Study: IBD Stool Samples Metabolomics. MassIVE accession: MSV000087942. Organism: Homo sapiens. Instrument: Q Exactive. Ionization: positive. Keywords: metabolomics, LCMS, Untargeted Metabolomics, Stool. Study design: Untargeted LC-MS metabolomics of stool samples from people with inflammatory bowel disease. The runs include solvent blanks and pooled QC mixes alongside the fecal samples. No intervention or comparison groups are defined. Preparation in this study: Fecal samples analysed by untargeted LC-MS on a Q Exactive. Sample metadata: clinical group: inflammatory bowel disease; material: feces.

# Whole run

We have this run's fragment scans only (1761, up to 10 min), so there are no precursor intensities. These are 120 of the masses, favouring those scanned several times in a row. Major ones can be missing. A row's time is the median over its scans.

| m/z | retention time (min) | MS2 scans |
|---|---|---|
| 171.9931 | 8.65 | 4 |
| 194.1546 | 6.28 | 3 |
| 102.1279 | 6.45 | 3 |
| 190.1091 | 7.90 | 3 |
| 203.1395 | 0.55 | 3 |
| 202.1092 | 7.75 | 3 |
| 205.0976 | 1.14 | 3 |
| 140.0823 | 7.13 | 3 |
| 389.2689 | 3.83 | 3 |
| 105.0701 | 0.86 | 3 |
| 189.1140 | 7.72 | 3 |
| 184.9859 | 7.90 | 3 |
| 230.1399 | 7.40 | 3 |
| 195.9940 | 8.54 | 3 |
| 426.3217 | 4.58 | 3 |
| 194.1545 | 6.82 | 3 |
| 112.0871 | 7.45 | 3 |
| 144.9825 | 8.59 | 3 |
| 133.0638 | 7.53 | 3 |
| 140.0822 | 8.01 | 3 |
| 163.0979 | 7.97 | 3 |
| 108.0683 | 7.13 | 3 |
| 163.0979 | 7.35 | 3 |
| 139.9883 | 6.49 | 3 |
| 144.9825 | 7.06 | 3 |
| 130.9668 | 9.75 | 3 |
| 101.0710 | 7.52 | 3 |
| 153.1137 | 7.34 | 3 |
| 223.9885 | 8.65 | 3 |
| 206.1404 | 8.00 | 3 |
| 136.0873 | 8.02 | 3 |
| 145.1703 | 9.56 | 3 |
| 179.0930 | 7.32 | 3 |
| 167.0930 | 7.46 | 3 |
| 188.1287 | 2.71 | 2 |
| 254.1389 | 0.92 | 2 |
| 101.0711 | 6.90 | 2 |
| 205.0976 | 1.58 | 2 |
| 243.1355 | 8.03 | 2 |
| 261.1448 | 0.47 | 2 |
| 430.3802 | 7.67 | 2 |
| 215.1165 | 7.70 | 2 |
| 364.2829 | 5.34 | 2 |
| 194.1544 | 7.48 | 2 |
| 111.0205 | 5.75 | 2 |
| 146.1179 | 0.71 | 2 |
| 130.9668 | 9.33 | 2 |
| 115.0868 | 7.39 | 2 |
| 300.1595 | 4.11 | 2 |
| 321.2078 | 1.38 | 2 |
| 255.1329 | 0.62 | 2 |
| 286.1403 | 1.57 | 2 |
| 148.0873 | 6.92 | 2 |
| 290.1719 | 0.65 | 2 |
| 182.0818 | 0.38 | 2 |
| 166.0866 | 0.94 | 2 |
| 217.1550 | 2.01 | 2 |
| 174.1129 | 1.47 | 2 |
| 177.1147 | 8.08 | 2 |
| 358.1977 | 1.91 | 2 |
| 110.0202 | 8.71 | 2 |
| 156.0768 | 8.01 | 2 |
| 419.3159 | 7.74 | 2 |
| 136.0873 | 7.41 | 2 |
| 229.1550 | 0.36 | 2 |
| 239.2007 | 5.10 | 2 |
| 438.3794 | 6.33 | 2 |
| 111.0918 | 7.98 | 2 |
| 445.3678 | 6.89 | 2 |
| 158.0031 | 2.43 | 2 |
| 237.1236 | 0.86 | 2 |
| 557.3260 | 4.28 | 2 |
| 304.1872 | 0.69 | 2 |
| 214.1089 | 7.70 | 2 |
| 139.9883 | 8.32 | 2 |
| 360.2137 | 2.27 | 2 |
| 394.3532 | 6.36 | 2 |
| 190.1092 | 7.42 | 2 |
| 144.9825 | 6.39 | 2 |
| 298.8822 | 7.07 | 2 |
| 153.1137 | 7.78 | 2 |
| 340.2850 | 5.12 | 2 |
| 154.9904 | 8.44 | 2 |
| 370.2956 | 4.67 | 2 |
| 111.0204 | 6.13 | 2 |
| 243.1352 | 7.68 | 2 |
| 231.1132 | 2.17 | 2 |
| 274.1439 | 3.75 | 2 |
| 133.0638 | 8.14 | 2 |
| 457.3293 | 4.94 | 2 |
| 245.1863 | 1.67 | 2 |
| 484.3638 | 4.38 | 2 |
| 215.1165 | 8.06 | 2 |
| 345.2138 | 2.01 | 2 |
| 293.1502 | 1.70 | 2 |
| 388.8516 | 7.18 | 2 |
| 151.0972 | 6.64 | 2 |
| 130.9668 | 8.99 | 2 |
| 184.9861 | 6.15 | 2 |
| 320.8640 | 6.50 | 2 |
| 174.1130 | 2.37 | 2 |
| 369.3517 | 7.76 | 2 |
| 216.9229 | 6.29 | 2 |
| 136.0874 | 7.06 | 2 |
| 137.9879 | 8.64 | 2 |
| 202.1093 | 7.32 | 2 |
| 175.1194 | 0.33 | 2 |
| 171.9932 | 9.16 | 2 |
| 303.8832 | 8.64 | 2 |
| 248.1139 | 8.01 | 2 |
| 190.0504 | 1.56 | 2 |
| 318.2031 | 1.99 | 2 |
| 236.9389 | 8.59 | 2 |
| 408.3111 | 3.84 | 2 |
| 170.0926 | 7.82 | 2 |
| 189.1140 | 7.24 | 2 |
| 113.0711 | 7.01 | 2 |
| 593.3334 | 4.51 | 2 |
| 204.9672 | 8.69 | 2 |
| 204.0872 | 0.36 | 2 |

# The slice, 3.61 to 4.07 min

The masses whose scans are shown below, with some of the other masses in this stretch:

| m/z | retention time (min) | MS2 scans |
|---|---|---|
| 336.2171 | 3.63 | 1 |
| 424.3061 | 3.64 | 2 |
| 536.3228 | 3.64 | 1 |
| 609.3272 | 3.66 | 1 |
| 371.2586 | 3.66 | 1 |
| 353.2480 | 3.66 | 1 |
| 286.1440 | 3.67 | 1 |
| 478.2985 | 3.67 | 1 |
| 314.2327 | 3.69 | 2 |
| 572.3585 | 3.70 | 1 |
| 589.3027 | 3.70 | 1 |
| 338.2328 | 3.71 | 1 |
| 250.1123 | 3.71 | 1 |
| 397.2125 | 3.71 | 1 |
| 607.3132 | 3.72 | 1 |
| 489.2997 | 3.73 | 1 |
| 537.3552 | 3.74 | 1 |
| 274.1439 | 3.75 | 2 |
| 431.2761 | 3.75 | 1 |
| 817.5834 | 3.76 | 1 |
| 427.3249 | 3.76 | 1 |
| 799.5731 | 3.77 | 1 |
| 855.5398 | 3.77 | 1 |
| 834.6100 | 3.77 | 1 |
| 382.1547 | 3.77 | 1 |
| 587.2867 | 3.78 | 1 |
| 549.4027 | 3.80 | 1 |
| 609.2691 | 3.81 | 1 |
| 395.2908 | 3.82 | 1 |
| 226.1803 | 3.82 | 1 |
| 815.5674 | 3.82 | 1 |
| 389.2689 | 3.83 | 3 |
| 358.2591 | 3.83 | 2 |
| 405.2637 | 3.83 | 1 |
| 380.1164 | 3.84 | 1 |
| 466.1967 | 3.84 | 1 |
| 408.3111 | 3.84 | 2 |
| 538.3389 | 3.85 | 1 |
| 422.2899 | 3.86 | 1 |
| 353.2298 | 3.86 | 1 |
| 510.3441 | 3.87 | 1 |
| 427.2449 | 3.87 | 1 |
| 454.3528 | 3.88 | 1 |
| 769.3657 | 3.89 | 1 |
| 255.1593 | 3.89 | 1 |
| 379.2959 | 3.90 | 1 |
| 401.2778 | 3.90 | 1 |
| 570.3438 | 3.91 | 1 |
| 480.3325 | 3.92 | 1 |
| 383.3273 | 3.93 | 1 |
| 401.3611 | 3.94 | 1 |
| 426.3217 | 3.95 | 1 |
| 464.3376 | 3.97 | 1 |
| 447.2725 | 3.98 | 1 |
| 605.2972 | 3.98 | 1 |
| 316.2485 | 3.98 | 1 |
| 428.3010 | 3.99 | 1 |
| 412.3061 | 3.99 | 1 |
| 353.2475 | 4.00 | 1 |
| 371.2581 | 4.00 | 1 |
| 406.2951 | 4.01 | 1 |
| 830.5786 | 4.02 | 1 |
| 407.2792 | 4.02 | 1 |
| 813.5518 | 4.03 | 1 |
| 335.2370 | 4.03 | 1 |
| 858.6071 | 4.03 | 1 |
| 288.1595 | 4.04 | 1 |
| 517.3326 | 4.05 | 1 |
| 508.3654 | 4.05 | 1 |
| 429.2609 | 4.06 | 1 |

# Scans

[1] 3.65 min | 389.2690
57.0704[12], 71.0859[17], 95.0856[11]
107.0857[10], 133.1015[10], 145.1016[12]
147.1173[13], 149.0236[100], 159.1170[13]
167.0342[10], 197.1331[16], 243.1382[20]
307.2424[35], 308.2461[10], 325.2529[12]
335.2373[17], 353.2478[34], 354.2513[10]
The ion is C24H37O4+.
Annotated peaks: 353.2478: C24H33O2+ (loss of 2 H2O); 335.2373: C24H31O+ (loss of 3 H2O); 325.2529: C23H33O+ (loss of CH2O2 + H2O); 307.2424: C23H31+; 243.1382: C16H19O2+ (loss of C8H18O2); 197.1331: C15H17+ (loss of C9H20O4); 167.0342: C8H7O4+; 159.1170: C12H15+; 149.0236: C8H5O3+; 147.1173: C11H15+; 145.1016: C11H13+; 133.1015: C10H13+; 107.0857: C8H11+; 95.0856: C7H11+; 71.0859: C5H11+; 57.0704: C4H9+

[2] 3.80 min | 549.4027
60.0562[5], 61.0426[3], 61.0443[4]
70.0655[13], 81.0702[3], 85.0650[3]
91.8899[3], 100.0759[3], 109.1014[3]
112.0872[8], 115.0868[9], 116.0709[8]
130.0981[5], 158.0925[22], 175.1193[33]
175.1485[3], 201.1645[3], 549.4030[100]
Tentatively Arg-UDCA, CC(CCC(=O)NC(CCCNC(=N)N)C(=O)O)C1CCC2C3C(O)CC4CC(O)CCC4(C)C3CCC12C or a related isomer (C30H52N4O5, [M+H]+). This scan alone may not settle the call.
Annotated peaks: 549.4030: C30H53N4O5+ precursor; 201.1645: C15H21+; 175.1485: C13H19+; 175.1193: C6H15N4O2+; 158.0925: C6H12N3O2+; 130.0981: C5H12N3O+; 116.0709: C5H10NO2+; 115.0868: C5H11N2O+; 112.0872: C5H10N3+; 109.1014: C8H13+; 100.0759: C5H10NO+; 85.0650: C5H9O+; 81.0702: C6H9+; 70.0655: C4H8N+

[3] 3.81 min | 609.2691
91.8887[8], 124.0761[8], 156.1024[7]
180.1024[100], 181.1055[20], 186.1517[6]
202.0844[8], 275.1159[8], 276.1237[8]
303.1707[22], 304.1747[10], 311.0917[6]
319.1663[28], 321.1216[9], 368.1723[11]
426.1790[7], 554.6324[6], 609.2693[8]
Ion C33H38N4NaO6+, likely [M+Na]+ of C33H38N4O6; structure open. Class: Tetrapyrroles and derivatives. This ion alone may not settle the call.
Annotated peaks: 609.2693: C33H38N4NaO6+ precursor; 426.1790: C24H25N3NaO3+ (loss of C9H13NO3); 321.1216: C17H18N2NaO3+; 303.1707: C17H23N2O3+; 276.1237: C15H18NO4+; 275.1159: C16H16N2NaO+; 202.0844: C10H13NNaO2+; 180.1024: C10H14NO2+; 156.1024: C8H14NO2+; 124.0761: C7H10NO+

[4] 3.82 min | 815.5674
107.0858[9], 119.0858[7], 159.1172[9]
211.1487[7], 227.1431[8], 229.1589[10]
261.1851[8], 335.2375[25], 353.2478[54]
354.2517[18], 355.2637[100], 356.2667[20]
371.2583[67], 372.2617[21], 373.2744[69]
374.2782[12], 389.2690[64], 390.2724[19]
By mass alone: 159.1172 C12H15+, 119.0858 C9H11+, 107.0858 C8H11+. No confident formula. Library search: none.

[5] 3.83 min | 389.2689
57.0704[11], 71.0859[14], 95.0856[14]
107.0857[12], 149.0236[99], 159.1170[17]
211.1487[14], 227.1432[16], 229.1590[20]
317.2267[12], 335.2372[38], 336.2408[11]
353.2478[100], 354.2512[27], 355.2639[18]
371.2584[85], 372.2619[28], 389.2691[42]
The ion is C24H37O4+.
Annotated peaks: 389.2691: C24H37O4+ precursor; 371.2584: C24H35O3+ (loss of H2O); 353.2478: C24H33O2+ (loss of 2 H2O); 335.2372: C24H31O+ (loss of 3 H2O); 317.2267: C24H29+; 229.1590: C16H21O+ (loss of C8H16O3); 227.1432: C16H19O+ (loss of C8H18O3); 211.1487: C16H19+ (loss of C8H18O4); 159.1170: C12H15+; 149.0236: C8H5O3+; 107.0857: C8H11+; 95.0856: C7H11+; 71.0859: C5H11+; 57.0704: C4H9+

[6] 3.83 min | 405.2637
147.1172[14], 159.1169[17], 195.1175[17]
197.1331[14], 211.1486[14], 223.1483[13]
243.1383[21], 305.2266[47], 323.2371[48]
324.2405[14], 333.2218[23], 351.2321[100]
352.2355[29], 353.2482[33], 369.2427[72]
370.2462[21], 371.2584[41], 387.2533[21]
Level 3: C24H36O5 | [M+H]+ | 3a-7,12-diketo-cholanic-acid or isomer | CC(CCC(=O)O)C1CCC2C3C(=O)CC4CC(O)CCC4(C)C3CC(=O)C12C.
Annotated peaks: 387.2533: C24H35O4+ (loss of H2O); 369.2427: C24H33O3+ (loss of 2 H2O); 351.2321: C24H31O2+ (loss of 3 H2O); 333.2218: C24H29O+; 323.2371: C23H31O+; 305.2266: C23H29+; 243.1383: C16H19O2+ (loss of C8H18O3); 211.1486: C16H19+ (loss of C8H18O5); 197.1331: C15H17+; 195.1175: C15H15+; 159.1169: C12H15+; 147.1172: C11H15+

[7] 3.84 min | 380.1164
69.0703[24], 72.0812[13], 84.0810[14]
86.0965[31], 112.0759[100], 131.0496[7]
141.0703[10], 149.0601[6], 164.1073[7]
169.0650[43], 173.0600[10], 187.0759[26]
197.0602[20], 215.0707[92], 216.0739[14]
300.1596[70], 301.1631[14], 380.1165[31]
Ion C18H22NO6S+, likely [M+H]+ of C18H21NO6S; structure open.
Structure candidates for C18H21NO6S [M+H]+, most likely first: 5% O=C(C=CC=CC=Cc1ccc(OS(=O)(=O)O)c(O)c1)N1CCCCC1 (in silico); 5% O=C(C=CC=CC=Cc1ccc(O)c(OS(=O)(=O)O)c1)N1CCCCC1 (in silico); 90% not listed
Annotated peaks: 380.1165: C18H22NO6S+ precursor; 300.1596: C18H22NO3+ (loss of SO3); 215.0707: C13H11O3+ (loss of C5H11NO3S); 197.0602: C13H9O2+ (loss of C5H13NO4S); 187.0759: C12H11O2+ (loss of C6H11NO4S); 173.0600: C11H9O2+; 169.0650: C12H9O+; 164.1073: C10H14NO+; 149.0601: C9H9O2+; 141.0703: C11H9+; 131.0496: C9H7O+; 112.0759: C6H10NO+; 86.0965: C5H12N+; 84.0810: C5H10N+; 72.0812: C4H10N+; 69.0703: C5H9+

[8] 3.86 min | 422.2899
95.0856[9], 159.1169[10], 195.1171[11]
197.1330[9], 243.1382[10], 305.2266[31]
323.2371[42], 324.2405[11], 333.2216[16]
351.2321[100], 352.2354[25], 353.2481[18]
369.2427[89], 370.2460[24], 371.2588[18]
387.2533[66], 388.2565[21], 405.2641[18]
Comes out with scan 6, and the two masses fit one molecule, C24H36O5, as [M+H]+ there and [M+NH4]+ here. Tentatively 3a-7,12-diketo-cholanic-acid, CC(CCC(=O)O)C1CCC2C3C(=O)CC4CC(O)CCC4(C)C3CC(=O)C12C or a related isomer (C24H36O5, [M+NH4]+).
Structure candidates for C24H36O5 [M+NH4]+, most likely first: 34% 3a-7,12-diketo-cholanic-acid, CC(CCC(=O)O)C1CCC2C3C(=O)CC4CC(O)CCC4(C)C3CC(=O)C12C; 5% 3alpha-Hydroxy-1,7-dioxo-5beta-cholan-24-oic Acid, CC(CCC(=O)O)C1CCC2C3C(=O)CC4CC(O)CC(=O)C4(C)C3CCC12C; 3% CC(CCC(=O)O)C1CCC2C3CC(=O)C4CC(=O)CCC4(C)C3CC(O)C12C; 58% not listed
Annotated peaks: 405.2641: C24H37O5+ (loss of NH3); 387.2533: C24H35O4+ (loss of H2O + NH3); 369.2427: C24H33O3+ (loss of 2 H2O + NH3); 351.2321: C24H31O2+; 333.2216: C24H29O+; 323.2371: C23H31O+; 305.2266: C23H29+; 197.1330: C15H17+; 195.1171: C15H15+; 159.1169: C12H15+; 95.0856: C7H11+

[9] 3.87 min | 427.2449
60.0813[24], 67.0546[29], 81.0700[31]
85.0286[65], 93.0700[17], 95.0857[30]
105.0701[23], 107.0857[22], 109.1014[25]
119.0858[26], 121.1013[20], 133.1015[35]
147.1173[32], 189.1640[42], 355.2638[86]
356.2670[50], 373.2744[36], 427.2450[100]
Appears at about the same time as scan 6, and the two masses fit one molecule, C24H36O5, as [M+H]+ there and [M+Na]+ here. Tentatively 3a-7,12-diketo-cholanic-acid, CC(CCC(=O)O)C1CCC2C3C(=O)CC4CC(O)CCC4(C)C3CC(=O)C12C or a related isomer (C24H36O5, [M+Na]+). This ion alone may not settle the call.
Annotated peaks: 427.2450: C24H36NaO5+ precursor; 189.1640: C14H21+; 147.1173: C11H15+; 133.1015: C10H13+; 121.1013: C9H13+; 119.0858: C9H11+; 109.1014: C8H13+; 107.0857: C8H11+; 105.0701: C8H9+; 95.0857: C7H11+; 93.0700: C7H9+; 85.0286: C4H5O2+; 81.0700: C6H9+; 67.0546: C5H7+

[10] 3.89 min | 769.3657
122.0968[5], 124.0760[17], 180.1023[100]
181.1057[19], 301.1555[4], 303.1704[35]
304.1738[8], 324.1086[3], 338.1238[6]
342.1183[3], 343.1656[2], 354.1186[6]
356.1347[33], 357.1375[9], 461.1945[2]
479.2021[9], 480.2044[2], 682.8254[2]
Ion C39H53N4O12+, likely [M+H]+ of C39H52N4O12; structure open.
Annotated peaks: 479.2021: C23H31N2O9+; 356.1347: C16H22NO8+; 354.1186: C16H20NO8+; 338.1238: C16H20NO7+; 303.1704: C17H23N2O3+; 180.1023: C10H14NO2+; 124.0760: C7H10NO+; 122.0968: C8H12N+

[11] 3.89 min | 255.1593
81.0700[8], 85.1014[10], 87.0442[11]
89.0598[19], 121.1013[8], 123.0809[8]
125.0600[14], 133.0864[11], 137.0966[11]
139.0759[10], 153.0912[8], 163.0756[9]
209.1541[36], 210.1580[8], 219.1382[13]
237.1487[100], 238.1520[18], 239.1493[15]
Ion C14H23O4+, likely [M+H]+ of C14H22O4; structure open.
Annotated peaks: 237.1487: C14H21O3+ (loss of H2O); 219.1382: C14H19O2+ (loss of 2 H2O); 209.1541: C13H21O2+ (loss of CH2O2); 153.0912: C9H13O2+ (loss of C5H10O2); 139.0759: C8H11O2+ (loss of C6H12O2); 137.0966: C9H13O+ (loss of C5H10O3); 125.0600: C7H9O2+ (loss of C7H14O2); 123.0809: C8H11O+ (loss of C6H12O3); 121.1013: C9H13+ (loss of C5H10O4); 87.0442: C4H7O2+ (loss of C10H16O2); 85.1014: C6H13+ (loss of C8H10O4); 81.0700: C6H9+ (loss of C8H14O4)

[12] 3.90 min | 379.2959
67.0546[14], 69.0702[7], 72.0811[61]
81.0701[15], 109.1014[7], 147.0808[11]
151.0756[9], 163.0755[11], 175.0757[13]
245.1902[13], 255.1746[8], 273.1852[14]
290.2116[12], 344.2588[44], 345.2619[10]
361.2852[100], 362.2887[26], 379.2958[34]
Ion C22H39N2O3+, likely [M+H]+ of C22H38N2O3; structure open.
Annotated peaks: 379.2958: C22H39N2O3+ precursor; 361.2852: C22H37N2O2+ (loss of H2O); 344.2588: C22H34NO2+ (loss of H2O + NH3); 290.2116: C18H28NO2+ (loss of C4H11NO); 245.1902: C17H25O+ (loss of C5H14N2O2); 175.0757: C11H11O2+; 163.0755: C10H11O2+; 151.0756: C9H11O2+; 147.0808: C10H11O+; 109.1014: C8H13+; 81.0701: C6H9+; 72.0811: C4H10N+; 69.0702: C5H9+; 67.0546: C5H7+

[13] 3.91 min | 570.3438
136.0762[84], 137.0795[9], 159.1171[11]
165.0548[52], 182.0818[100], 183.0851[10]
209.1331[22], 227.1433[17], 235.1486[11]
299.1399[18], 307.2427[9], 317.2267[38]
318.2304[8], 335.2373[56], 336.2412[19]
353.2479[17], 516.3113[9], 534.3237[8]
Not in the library, but it fragments like Tyr-aMCA (CC(CCC(=O)NC(Cc1ccc(O)cc1)C(=O)O)C1CCC2C3C(O)C(O)C4CC(O)CCC4(C)C3CCC12C) offset by -2.0157 = -H2. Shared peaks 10, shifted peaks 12. So [M+H]+ of C33H47NO7. Treat the relationship as a lead only.
Annotated peaks: 534.3237: C33H44NO5+ (loss of 2 H2O); 516.3113: C33H42NO4+ (loss of 3 H2O); 353.2479: C24H33O2+; 335.2373: C24H31O+; 317.2267: C24H29+; 307.2427: C23H31+; 235.1486: C18H19+; 227.1433: C16H19O+; 209.1331: C16H17+; 182.0818: C9H12NO3+; 165.0548: C9H9O3+; 159.1171: C12H15+; 136.0762: C8H10NO+

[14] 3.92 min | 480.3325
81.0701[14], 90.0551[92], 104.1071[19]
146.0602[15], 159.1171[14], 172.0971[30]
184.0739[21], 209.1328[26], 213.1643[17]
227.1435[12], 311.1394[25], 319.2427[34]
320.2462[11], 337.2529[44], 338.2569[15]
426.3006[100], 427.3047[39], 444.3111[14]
[M+H]+ of C27H45NO6: Ala-CA, CC(NC(=O)CCC(C)C1CCC2C3C(O)CC4CC(O)CCC4(C)C3CC(O)C12C)C(=O)O, or an isomer much like it.
Structure candidates for C27H45NO6 [M+H]+, most likely first: 15% Ala-CA, CC(NC(=O)CCC(C)C1CCC2C3C(O)CC4CC(O)CCC4(C)C3CC(O)C12C)C(=O)O; 3% CC(CCC(=O)NCCC(=O)O)C1CCC2C3C(O)CC4CC(O)CCC4(C)C3CC(O)C12C; 82% not listed
Annotated peaks: 444.3111: C27H42NO4+ (loss of 2 H2O); 426.3006: C27H40NO3+ (loss of 3 H2O); 337.2529: C24H33O+; 319.2427: C24H31+; 227.1435: C16H19O+; 213.1643: C16H21+; 209.1328: C16H17+; 172.0971: C8H14NO3+; 159.1171: C12H15+; 146.0602: C9H8NO+; 104.1071: C5H14NO+; 90.0551: C3H8NO2+; 81.0701: C6H9+

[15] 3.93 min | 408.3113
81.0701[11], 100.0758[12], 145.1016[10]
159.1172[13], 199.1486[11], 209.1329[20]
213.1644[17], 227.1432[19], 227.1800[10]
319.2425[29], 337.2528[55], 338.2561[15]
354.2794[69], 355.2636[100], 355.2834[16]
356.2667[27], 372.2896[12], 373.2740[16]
The ion is C24H42NO4+.
Annotated peaks: 373.2740: C24H37O3+ (loss of H2O + NH3); 372.2896: C24H38NO2+ (loss of 2 H2O); 355.2636: C24H35O2+ (loss of 2 H2O + NH3); 354.2794: C24H36NO+ (loss of 3 H2O); 337.2528: C24H33O+; 319.2425: C24H31+; 213.1644: C16H21+; 209.1329: C16H17+; 199.1486: C15H19+; 159.1172: C12H15+; 145.1016: C11H13+; 100.0758: C5H10NO+; 81.0701: C6H9+

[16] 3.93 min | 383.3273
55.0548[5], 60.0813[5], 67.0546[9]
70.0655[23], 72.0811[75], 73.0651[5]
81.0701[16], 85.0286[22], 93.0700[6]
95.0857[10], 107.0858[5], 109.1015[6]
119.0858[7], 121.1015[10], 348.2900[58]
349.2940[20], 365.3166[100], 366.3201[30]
Ion C22H43N2O3+, likely [M+H]+ of C22H42N2O3; structure open.
Annotated peaks: 365.3166: C22H41N2O2+ (loss of H2O); 348.2900: C22H38NO2+ (loss of H2O + NH3); 121.1015: C9H13+; 119.0858: C9H11+; 109.1015: C8H13+; 107.0858: C8H11+; 95.0857: C7H11+; 93.0700: C7H9+; 85.0286: C4H5O2+; 81.0701: C6H9+; 73.0651: C4H9O+; 72.0811: C4H10N+; 70.0655: C4H8N+; 67.0546: C5H7+; 60.0813: C3H10N+; 55.0548: C4H7+

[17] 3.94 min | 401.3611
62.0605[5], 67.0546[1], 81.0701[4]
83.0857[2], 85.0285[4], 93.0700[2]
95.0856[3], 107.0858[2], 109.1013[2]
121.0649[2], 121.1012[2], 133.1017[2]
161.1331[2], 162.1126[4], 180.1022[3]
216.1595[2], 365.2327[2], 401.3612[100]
By mass alone: 162.1126 C7H16NO3+, 161.1331 C12H17+, 133.1017 C10H13+, 121.1012 C9H13+, 121.0649 C8H9O+, 109.1013 C8H13+, 107.0858 C8H11+, 95.0856 C7H11+, 93.0700 C7H9+, 85.0285 C4H5O2+, 83.0857 C6H11+, 81.0701 C6H9+, 67.0546 C5H7+, 62.0605 C2H8NO+. No confident formula. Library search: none.

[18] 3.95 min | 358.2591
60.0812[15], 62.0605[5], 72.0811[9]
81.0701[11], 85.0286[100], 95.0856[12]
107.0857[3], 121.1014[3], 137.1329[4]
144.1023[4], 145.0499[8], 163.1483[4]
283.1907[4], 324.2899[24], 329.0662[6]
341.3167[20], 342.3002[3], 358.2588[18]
[M+H]+ of CAR 12:1;O, C19H35NO5 (rule-based lipid annotation). Only the carbons, unsaturation and extra oxygens of the chain are known.
Annotated peaks: 358.2588: C19H36NO5+ precursor; 163.1483: C12H19+ (loss of C7H17NO5); 145.0499: C6H9O4+; 137.1329: C10H17+; 95.0856: C7H11+; 85.0286: C4H5O2+; 81.0701: C6H9+; 72.0811: C4H10N+; 62.0605: C2H8NO+; 60.0812: C3H10N+

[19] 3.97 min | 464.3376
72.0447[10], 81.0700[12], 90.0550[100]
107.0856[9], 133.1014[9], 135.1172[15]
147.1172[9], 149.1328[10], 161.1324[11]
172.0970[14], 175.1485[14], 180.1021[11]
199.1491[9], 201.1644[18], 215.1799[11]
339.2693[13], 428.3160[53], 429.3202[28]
Ion C27H46NO5+, likely [M+H]+ of C27H45NO5; structure open. Class: Steroids and steroid derivatives.
Annotated peaks: 428.3160: C27H42NO3+ (loss of 2 H2O); 339.2693: C24H35O+; 215.1799: C16H23+; 201.1644: C15H21+; 199.1491: C15H19+; 180.1021: C10H14NO2+; 175.1485: C13H19+; 172.0970: C8H14NO3+; 161.1324: C12H17+; 149.1328: C11H17+; 147.1172: C11H15+; 135.1172: C10H15+; 133.1014: C10H13+; 107.0856: C8H11+; 90.0550: C3H8NO2+; 81.0700: C6H9+; 72.0447: C3H6NO+

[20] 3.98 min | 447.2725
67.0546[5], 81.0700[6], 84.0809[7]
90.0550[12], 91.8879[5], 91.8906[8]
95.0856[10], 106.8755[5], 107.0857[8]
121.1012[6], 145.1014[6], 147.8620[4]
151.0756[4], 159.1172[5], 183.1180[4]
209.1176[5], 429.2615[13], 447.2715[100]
Losses from the precursor: H2O to 429.2615. By mass alone: 159.1172 C12H15+, 145.1014 C11H13+, 121.1012 C9H13+, 107.0857 C8H11+, 95.0856 C7H11+, 90.0550 C3H8NO2+, 84.0809 C5H10N+, 81.0700 C6H9+, 67.0546 C5H7+. Possible markers: 84.0809 (lysine or pipecolate immonium). No confident formula. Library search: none.

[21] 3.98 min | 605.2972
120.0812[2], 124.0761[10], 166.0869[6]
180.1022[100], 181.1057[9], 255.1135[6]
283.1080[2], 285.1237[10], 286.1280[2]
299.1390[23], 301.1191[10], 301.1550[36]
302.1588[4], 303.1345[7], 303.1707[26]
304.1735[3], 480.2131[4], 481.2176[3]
Ion C33H41N4O7+, likely [M+H]+ of C33H40N4O7; structure open.
Annotated peaks: 303.1707: C17H23N2O3+; 303.1345: C16H19N2O4+; 301.1550: C17H21N2O3+; 301.1191: C16H17N2O4+; 299.1390: C17H19N2O3+; 285.1237: C16H17N2O3+; 255.1135: C15H15N2O2+; 180.1022: C10H14NO2+; 166.0869: C9H12NO2+; 124.0761: C7H10NO+

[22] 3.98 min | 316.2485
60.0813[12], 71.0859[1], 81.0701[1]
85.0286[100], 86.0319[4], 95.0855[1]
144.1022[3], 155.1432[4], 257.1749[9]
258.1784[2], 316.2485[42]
C17H33NO4, seen as [M+H]+: CAR 10:0.
Annotated peaks: 316.2485: C17H34NO4+ precursor; 257.1749: C14H25O4+ (loss of C3H9N); 155.1432: C10H19O+ (loss of C7H15NO3); 144.1022: C7H14NO2+ (loss of C10H20O2); 95.0855: C7H11+; 85.0286: C4H5O2+; 81.0701: C6H9+; 71.0859: C5H11+; 60.0813: C3H10N+

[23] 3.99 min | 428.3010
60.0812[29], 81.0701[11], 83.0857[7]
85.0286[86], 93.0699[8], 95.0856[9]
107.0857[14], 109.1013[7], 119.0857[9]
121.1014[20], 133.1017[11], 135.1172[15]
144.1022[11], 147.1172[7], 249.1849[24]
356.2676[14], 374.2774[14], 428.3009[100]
Level 3: CAR 16:2;O2 | C23H41NO6 | [M+H]+. Only the carbons, unsaturation and extra oxygens of the chain are known.
Annotated peaks: 428.3009: C23H42NO6+ precursor; 249.1849: C16H25O2+ (loss of C7H17NO4); 147.1172: C11H15+; 144.1022: C7H14NO2+; 135.1172: C10H15+; 133.1017: C10H13+; 121.1014: C9H13+; 119.0857: C9H11+; 109.1013: C8H13+; 107.0857: C8H11+; 95.0856: C7H11+; 93.0699: C7H9+; 85.0286: C4H5O2+; 83.0857: C6H11+; 81.0701: C6H9+; 60.0812: C3H10N+

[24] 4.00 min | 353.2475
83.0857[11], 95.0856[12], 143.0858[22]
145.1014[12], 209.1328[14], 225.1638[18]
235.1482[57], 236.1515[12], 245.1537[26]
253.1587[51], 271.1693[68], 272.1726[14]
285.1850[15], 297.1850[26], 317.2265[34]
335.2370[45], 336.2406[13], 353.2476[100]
The ion is C24H33O2+. Class: Steroids and steroid derivatives. Possibly formed in the source.
Annotated peaks: 353.2476: C24H33O2+ precursor; 335.2370: C24H31O+ (loss of H2O); 317.2265: C24H29+ (loss of 2 H2O); 297.1850: C20H25O2+ (loss of C4H8); 285.1850: C19H25O2+ (loss of C5H8); 271.1693: C18H23O2+ (loss of C6H10); 253.1587: C18H21O+ (loss of C6H12O); 245.1537: C16H21O2+ (loss of C8H12); 235.1482: C18H19+ (loss of C6H14O2); 225.1638: C17H21+ (loss of C7H12O2); 209.1328: C16H17+ (loss of C8H16O2); 145.1014: C11H13+; 143.0858: C11H11+; 95.0856: C7H11+; 83.0857: C6H11+

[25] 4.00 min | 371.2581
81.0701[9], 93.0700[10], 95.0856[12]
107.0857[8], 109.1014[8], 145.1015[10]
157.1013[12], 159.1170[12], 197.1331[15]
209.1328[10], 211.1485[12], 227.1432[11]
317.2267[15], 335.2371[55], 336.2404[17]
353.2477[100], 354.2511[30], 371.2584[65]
The ion is C24H35O3+. Possibly formed in the source.
Annotated peaks: 371.2584: C24H35O3+ precursor; 353.2477: C24H33O2+ (loss of H2O); 335.2371: C24H31O+ (loss of 2 H2O); 317.2267: C24H29+ (loss of 3 H2O); 227.1432: C16H19O+ (loss of C8H16O2); 211.1485: C16H19+ (loss of C8H16O3); 209.1328: C16H17+ (loss of C8H18O3); 197.1331: C15H17+ (loss of C9H18O3); 159.1170: C12H15+; 157.1013: C12H13+; 145.1015: C11H13+; 109.1014: C8H13+; 107.0857: C8H11+; 95.0856: C7H11+; 93.0700: C7H9+; 81.0701: C6H9+

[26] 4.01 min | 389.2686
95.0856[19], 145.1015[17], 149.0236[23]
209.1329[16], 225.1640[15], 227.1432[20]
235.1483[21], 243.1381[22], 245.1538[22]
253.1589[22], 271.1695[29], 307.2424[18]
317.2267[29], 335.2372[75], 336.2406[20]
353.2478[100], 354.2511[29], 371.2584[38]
The ion is C24H37O4+. Class: Steroids and steroid derivatives.
Annotated peaks: 371.2584: C24H35O3+ (loss of H2O); 353.2478: C24H33O2+ (loss of 2 H2O); 335.2372: C24H31O+ (loss of 3 H2O); 317.2267: C24H29+; 307.2424: C23H31+; 271.1695: C18H23O2+ (loss of C6H14O2); 245.1538: C16H21O2+ (loss of C8H16O2); 243.1381: C16H19O2+ (loss of C8H18O2); 227.1432: C16H19O+ (loss of C8H18O3); 225.1640: C17H21+ (loss of C7H16O4); 209.1329: C16H17+; 149.0236: C8H5O3+; 145.1015: C11H13+; 95.0856: C7H11+

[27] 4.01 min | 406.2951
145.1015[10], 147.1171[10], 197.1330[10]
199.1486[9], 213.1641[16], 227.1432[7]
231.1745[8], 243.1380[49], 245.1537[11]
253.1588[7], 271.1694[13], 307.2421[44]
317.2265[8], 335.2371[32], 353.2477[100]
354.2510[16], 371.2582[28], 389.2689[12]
The ion is C24H40NO4+. Class: Steroids and steroid derivatives.
Annotated peaks: 389.2689: C24H37O4+ (loss of NH3); 371.2582: C24H35O3+ (loss of H2O + NH3); 353.2477: C24H33O2+ (loss of 2 H2O + NH3); 335.2371: C24H31O+; 317.2265: C24H29+; 307.2421: C23H31+; 245.1537: C16H21O2+ (loss of C8H19NO2); 231.1745: C16H23O+ (loss of C8H17NO3); 213.1641: C16H21+ (loss of C8H19NO4); 199.1486: C15H19+; 197.1330: C15H17+; 147.1171: C11H15+; 145.1015: C11H13+

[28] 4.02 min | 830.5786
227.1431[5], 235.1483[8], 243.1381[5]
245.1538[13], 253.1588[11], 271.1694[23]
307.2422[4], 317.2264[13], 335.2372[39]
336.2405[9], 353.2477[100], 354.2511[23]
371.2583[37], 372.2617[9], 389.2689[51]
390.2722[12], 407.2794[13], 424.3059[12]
Tentatively 3-alpha-7-beta-12-keto, CC(CCC(=O)O)C1CCC2C3C(O)CC4CC(O)CCC4(C)C3CC(=O)C12C or a related isomer (C24H38O5, [2M+NH4]+). This ion alone may not settle the call.
Annotated peaks: 424.3059: C24H42NO5+; 407.2794: C24H39O5+; 389.2689: C24H37O4+; 371.2583: C24H35O3+; 353.2477: C24H33O2+; 335.2372: C24H31O+; 317.2264: C24H29+; 307.2422: C23H31+; 271.1694: C18H23O2+; 253.1588: C18H21O+; 245.1538: C16H21O2+; 243.1381: C16H19O2+; 235.1483: C18H19+; 227.1431: C16H19O+

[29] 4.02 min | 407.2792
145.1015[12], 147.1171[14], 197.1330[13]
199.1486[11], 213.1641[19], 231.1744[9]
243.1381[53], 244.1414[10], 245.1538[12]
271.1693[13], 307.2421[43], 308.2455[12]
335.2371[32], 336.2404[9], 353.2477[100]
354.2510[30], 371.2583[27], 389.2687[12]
Elutes with scan 28, and the two masses fit one molecule, C24H38O5, as [2M+NH4]+ there and [M+H]+ here. Neutral formula C24H38O5 ([M+H]+); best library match 3-alpha-7-beta-12-keto, SMILES CC(CCC(=O)O)C1CCC2C3C(O)CC4CC(O)CCC4(C)C3CC(=O)C12C.
Annotated peaks: 389.2687: C24H37O4+ (loss of H2O); 371.2583: C24H35O3+ (loss of 2 H2O); 353.2477: C24H33O2+ (loss of 3 H2O); 335.2371: C24H31O+; 307.2421: C23H31+; 245.1538: C16H21O2+ (loss of C8H18O3); 231.1744: C16H23O+ (loss of C8H16O4); 213.1641: C16H21+ (loss of C8H18O5); 199.1486: C15H19+; 197.1330: C15H17+; 147.1171: C11H15+; 145.1015: C11H13+

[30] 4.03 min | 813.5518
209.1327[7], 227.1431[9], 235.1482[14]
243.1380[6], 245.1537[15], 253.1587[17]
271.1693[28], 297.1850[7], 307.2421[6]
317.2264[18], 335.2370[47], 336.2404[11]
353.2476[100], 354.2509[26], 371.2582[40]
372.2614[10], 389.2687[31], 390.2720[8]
Elutes with scan 29, and together they fit one molecule, C24H38O5, as [M+H]+ there and [2M+H]+ here. So this ion is probably C48H77O10+.
Annotated peaks: 389.2687: C24H37O4+; 371.2582: C24H35O3+; 353.2476: C24H33O2+; 335.2370: C24H31O+; 317.2264: C24H29+; 307.2421: C23H31+; 297.1850: C20H25O2+; 271.1693: C18H23O2+; 253.1587: C18H21O+; 245.1537: C16H21O2+; 243.1380: C16H19O2+; 235.1482: C18H19+; 227.1431: C16H19O+; 209.1327: C16H17+

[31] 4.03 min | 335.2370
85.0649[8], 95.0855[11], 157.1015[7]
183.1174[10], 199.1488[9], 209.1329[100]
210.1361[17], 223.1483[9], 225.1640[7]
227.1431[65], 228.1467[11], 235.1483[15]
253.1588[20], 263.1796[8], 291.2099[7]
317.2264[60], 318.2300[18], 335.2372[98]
Ion formula probably C24H31O+. Possibly formed in the source.
Annotated peaks: 335.2372: C24H31O+ precursor; 317.2264: C24H29+ (loss of H2O); 263.1796: C20H23+ (loss of C4H8O); 253.1588: C18H21O+ (loss of C6H10); 235.1483: C18H19+ (loss of C6H12O); 227.1431: C16H19O+ (loss of C8H12); 225.1640: C17H21+ (loss of C7H10O); 223.1483: C17H19+ (loss of C7H12O); 209.1329: C16H17+ (loss of C8H14O); 199.1488: C15H19+ (loss of C9H12O); 183.1174: C14H15+ (loss of C10H16O); 157.1015: C12H13+ (loss of C12H18O); 95.0855: C7H11+; 85.0649: C5H9O+

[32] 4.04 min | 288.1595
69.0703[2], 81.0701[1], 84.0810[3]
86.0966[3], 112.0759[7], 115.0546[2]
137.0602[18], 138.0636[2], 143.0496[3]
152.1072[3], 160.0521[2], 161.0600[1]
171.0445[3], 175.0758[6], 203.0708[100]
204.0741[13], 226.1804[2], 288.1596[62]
The ion is C17H22NO3+.
Annotated peaks: 288.1596: C17H22NO3+ precursor; 203.0708: C12H11O3+ (loss of C5H11N); 175.0758: C11H11O2+ (loss of C6H11NO); 137.0602: C8H9O2+ (loss of C9H13NO); 112.0759: C6H10NO+ (loss of C11H12O2)

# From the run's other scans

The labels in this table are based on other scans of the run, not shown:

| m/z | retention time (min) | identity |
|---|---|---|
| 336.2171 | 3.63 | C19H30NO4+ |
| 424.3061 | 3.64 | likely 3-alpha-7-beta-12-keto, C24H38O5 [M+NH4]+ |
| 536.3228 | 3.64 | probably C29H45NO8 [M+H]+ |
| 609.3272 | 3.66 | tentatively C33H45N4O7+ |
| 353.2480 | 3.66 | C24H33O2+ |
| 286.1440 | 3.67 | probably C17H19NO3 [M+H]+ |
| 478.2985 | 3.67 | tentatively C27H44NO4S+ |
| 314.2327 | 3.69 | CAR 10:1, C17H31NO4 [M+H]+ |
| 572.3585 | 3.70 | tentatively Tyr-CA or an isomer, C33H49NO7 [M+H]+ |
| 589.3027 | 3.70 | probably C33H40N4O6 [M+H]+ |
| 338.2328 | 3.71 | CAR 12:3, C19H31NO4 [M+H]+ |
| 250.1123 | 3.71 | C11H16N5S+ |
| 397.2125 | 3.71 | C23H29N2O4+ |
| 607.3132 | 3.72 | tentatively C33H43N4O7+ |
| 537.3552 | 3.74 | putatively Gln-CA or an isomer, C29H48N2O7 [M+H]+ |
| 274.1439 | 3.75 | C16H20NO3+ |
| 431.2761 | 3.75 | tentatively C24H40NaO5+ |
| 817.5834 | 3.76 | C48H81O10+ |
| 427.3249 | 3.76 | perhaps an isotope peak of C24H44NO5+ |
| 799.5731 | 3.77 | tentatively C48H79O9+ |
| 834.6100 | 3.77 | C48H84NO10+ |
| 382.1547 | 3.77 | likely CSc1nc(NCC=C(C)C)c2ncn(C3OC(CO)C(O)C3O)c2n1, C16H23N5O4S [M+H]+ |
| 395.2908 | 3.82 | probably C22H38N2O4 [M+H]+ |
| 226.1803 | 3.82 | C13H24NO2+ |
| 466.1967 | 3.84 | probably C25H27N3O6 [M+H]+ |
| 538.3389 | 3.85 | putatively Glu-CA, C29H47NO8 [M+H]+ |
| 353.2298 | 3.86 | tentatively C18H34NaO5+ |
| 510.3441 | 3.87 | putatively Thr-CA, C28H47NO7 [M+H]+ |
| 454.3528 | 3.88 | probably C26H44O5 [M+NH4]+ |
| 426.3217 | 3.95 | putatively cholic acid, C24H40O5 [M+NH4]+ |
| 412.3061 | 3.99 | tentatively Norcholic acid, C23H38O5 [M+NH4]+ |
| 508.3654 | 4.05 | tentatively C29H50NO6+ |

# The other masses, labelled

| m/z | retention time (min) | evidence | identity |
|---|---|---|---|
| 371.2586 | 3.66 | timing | probably [M+H-2H2O]+ of the molecule that gives 424.3061 (likely 3-alpha-7-beta-12-keto) |
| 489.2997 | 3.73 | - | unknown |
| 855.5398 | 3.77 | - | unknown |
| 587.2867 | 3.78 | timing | probably [M+H]+ of the molecule that gives 609.2691 (C33H38N4O6) |
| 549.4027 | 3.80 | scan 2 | tentatively Arg-UDCA or an isomer, C30H52N4O5 [M+H]+ |
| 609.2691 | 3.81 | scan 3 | probably C33H38N4O6 [M+Na]+ |
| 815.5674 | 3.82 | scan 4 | unknown |
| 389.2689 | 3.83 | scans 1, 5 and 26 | C24H37O4+ |
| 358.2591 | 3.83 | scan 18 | CAR 12:1;O, C19H35NO5 [M+H]+ |
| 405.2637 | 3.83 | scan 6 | tentatively 3a-7,12-diketo-cholanic-acid or an isomer, C24H36O5 [M+H]+ |
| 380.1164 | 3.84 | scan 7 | probably C18H21NO6S [M+H]+ |
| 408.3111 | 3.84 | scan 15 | C24H42NO4+ |
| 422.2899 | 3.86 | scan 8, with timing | probably [M+NH4]+ of the molecule that gives 405.2637 (tentatively 3a-7,12-diketo-cholanic-acid or an isomer) |
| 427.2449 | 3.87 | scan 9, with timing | probably [M+Na]+ of the molecule that gives 405.2637 (tentatively 3a-7,12-diketo-cholanic-acid or an isomer) |
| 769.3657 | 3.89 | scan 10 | probably C39H52N4O12 [M+H]+ |
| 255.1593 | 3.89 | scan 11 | probably C14H22O4 [M+H]+ |
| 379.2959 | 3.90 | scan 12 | probably C22H38N2O3 [M+H]+ |
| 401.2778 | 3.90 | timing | probably [M+Na]+ of the molecule that gives 379.2959 (C22H38N2O3) |
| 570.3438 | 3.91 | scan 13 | probably C33H47NO7 [M+H]+ |
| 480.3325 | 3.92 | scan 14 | Ala-CA or an isomer, C27H45NO6 [M+H]+ |
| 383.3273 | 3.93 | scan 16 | probably C22H42N2O3 [M+H]+ |
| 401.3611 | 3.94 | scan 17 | unknown |
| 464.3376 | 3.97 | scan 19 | probably C27H45NO5 [M+H]+ |
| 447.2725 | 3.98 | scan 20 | unknown |
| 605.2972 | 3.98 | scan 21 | probably C33H40N4O7 [M+H]+ |
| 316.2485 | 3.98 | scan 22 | putatively CAR 10:0, C17H33NO4 [M+H]+ |
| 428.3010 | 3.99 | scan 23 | CAR 16:2;O2, C23H41NO6 [M+H]+ |
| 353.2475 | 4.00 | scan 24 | C24H33O2+ |
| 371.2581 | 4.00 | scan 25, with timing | probably [M+H-2H2O]+ of the molecule that gives 407.2792 (putatively 3-alpha-7-beta-12-keto) |
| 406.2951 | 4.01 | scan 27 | C24H40NO4+ |
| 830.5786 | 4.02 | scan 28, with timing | probably [2M+NH4]+ of the molecule that gives 407.2792 (putatively 3-alpha-7-beta-12-keto) |
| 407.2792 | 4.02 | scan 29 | putatively 3-alpha-7-beta-12-keto, C24H38O5 [M+H]+ |
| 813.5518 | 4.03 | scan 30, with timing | probably [2M+H]+ of the molecule that gives 407.2792 (putatively 3-alpha-7-beta-12-keto) |
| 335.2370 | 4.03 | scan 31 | tentatively C24H31O+ |
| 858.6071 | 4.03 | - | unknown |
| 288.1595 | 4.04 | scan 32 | C17H22NO3+ |
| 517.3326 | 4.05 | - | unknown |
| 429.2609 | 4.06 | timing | probably [M+Na]+ of the molecule that gives 407.2792 (putatively 3-alpha-7-beta-12-keto) |

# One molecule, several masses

- At 3.64 min, 2 masses probably come from one molecule, likely 3-alpha-7-beta-12-keto (C24H38O5): 424.3061 [M+NH4]+ and 371.2586 [M+H-2H2O]+.
- At 3.81 min, 2 masses probably come from one molecule, C33H38N4O6: 609.2691 [M+Na]+ and 587.2867 [M+H]+.
- At 3.83 min, 3 masses probably come from one molecule, tentatively 3a-7,12-diketo-cholanic-acid or an isomer (C24H36O5): 405.2637 [M+H]+, 427.2449 [M+Na]+ and 422.2899 [M+NH4]+.
- At 3.90 min, 2 masses probably come from one molecule, C22H38N2O3: 379.2959 [M+H]+ and 401.2778 [M+Na]+.
- At 4.02 min, 5 masses probably come from one molecule, putatively 3-alpha-7-beta-12-keto (C24H38O5): 407.2792 [M+H]+, 429.2609 [M+Na]+, 371.2581 [M+H-2H2O]+, 813.5518 [2M+H]+ and 830.5786 [2M+NH4]+.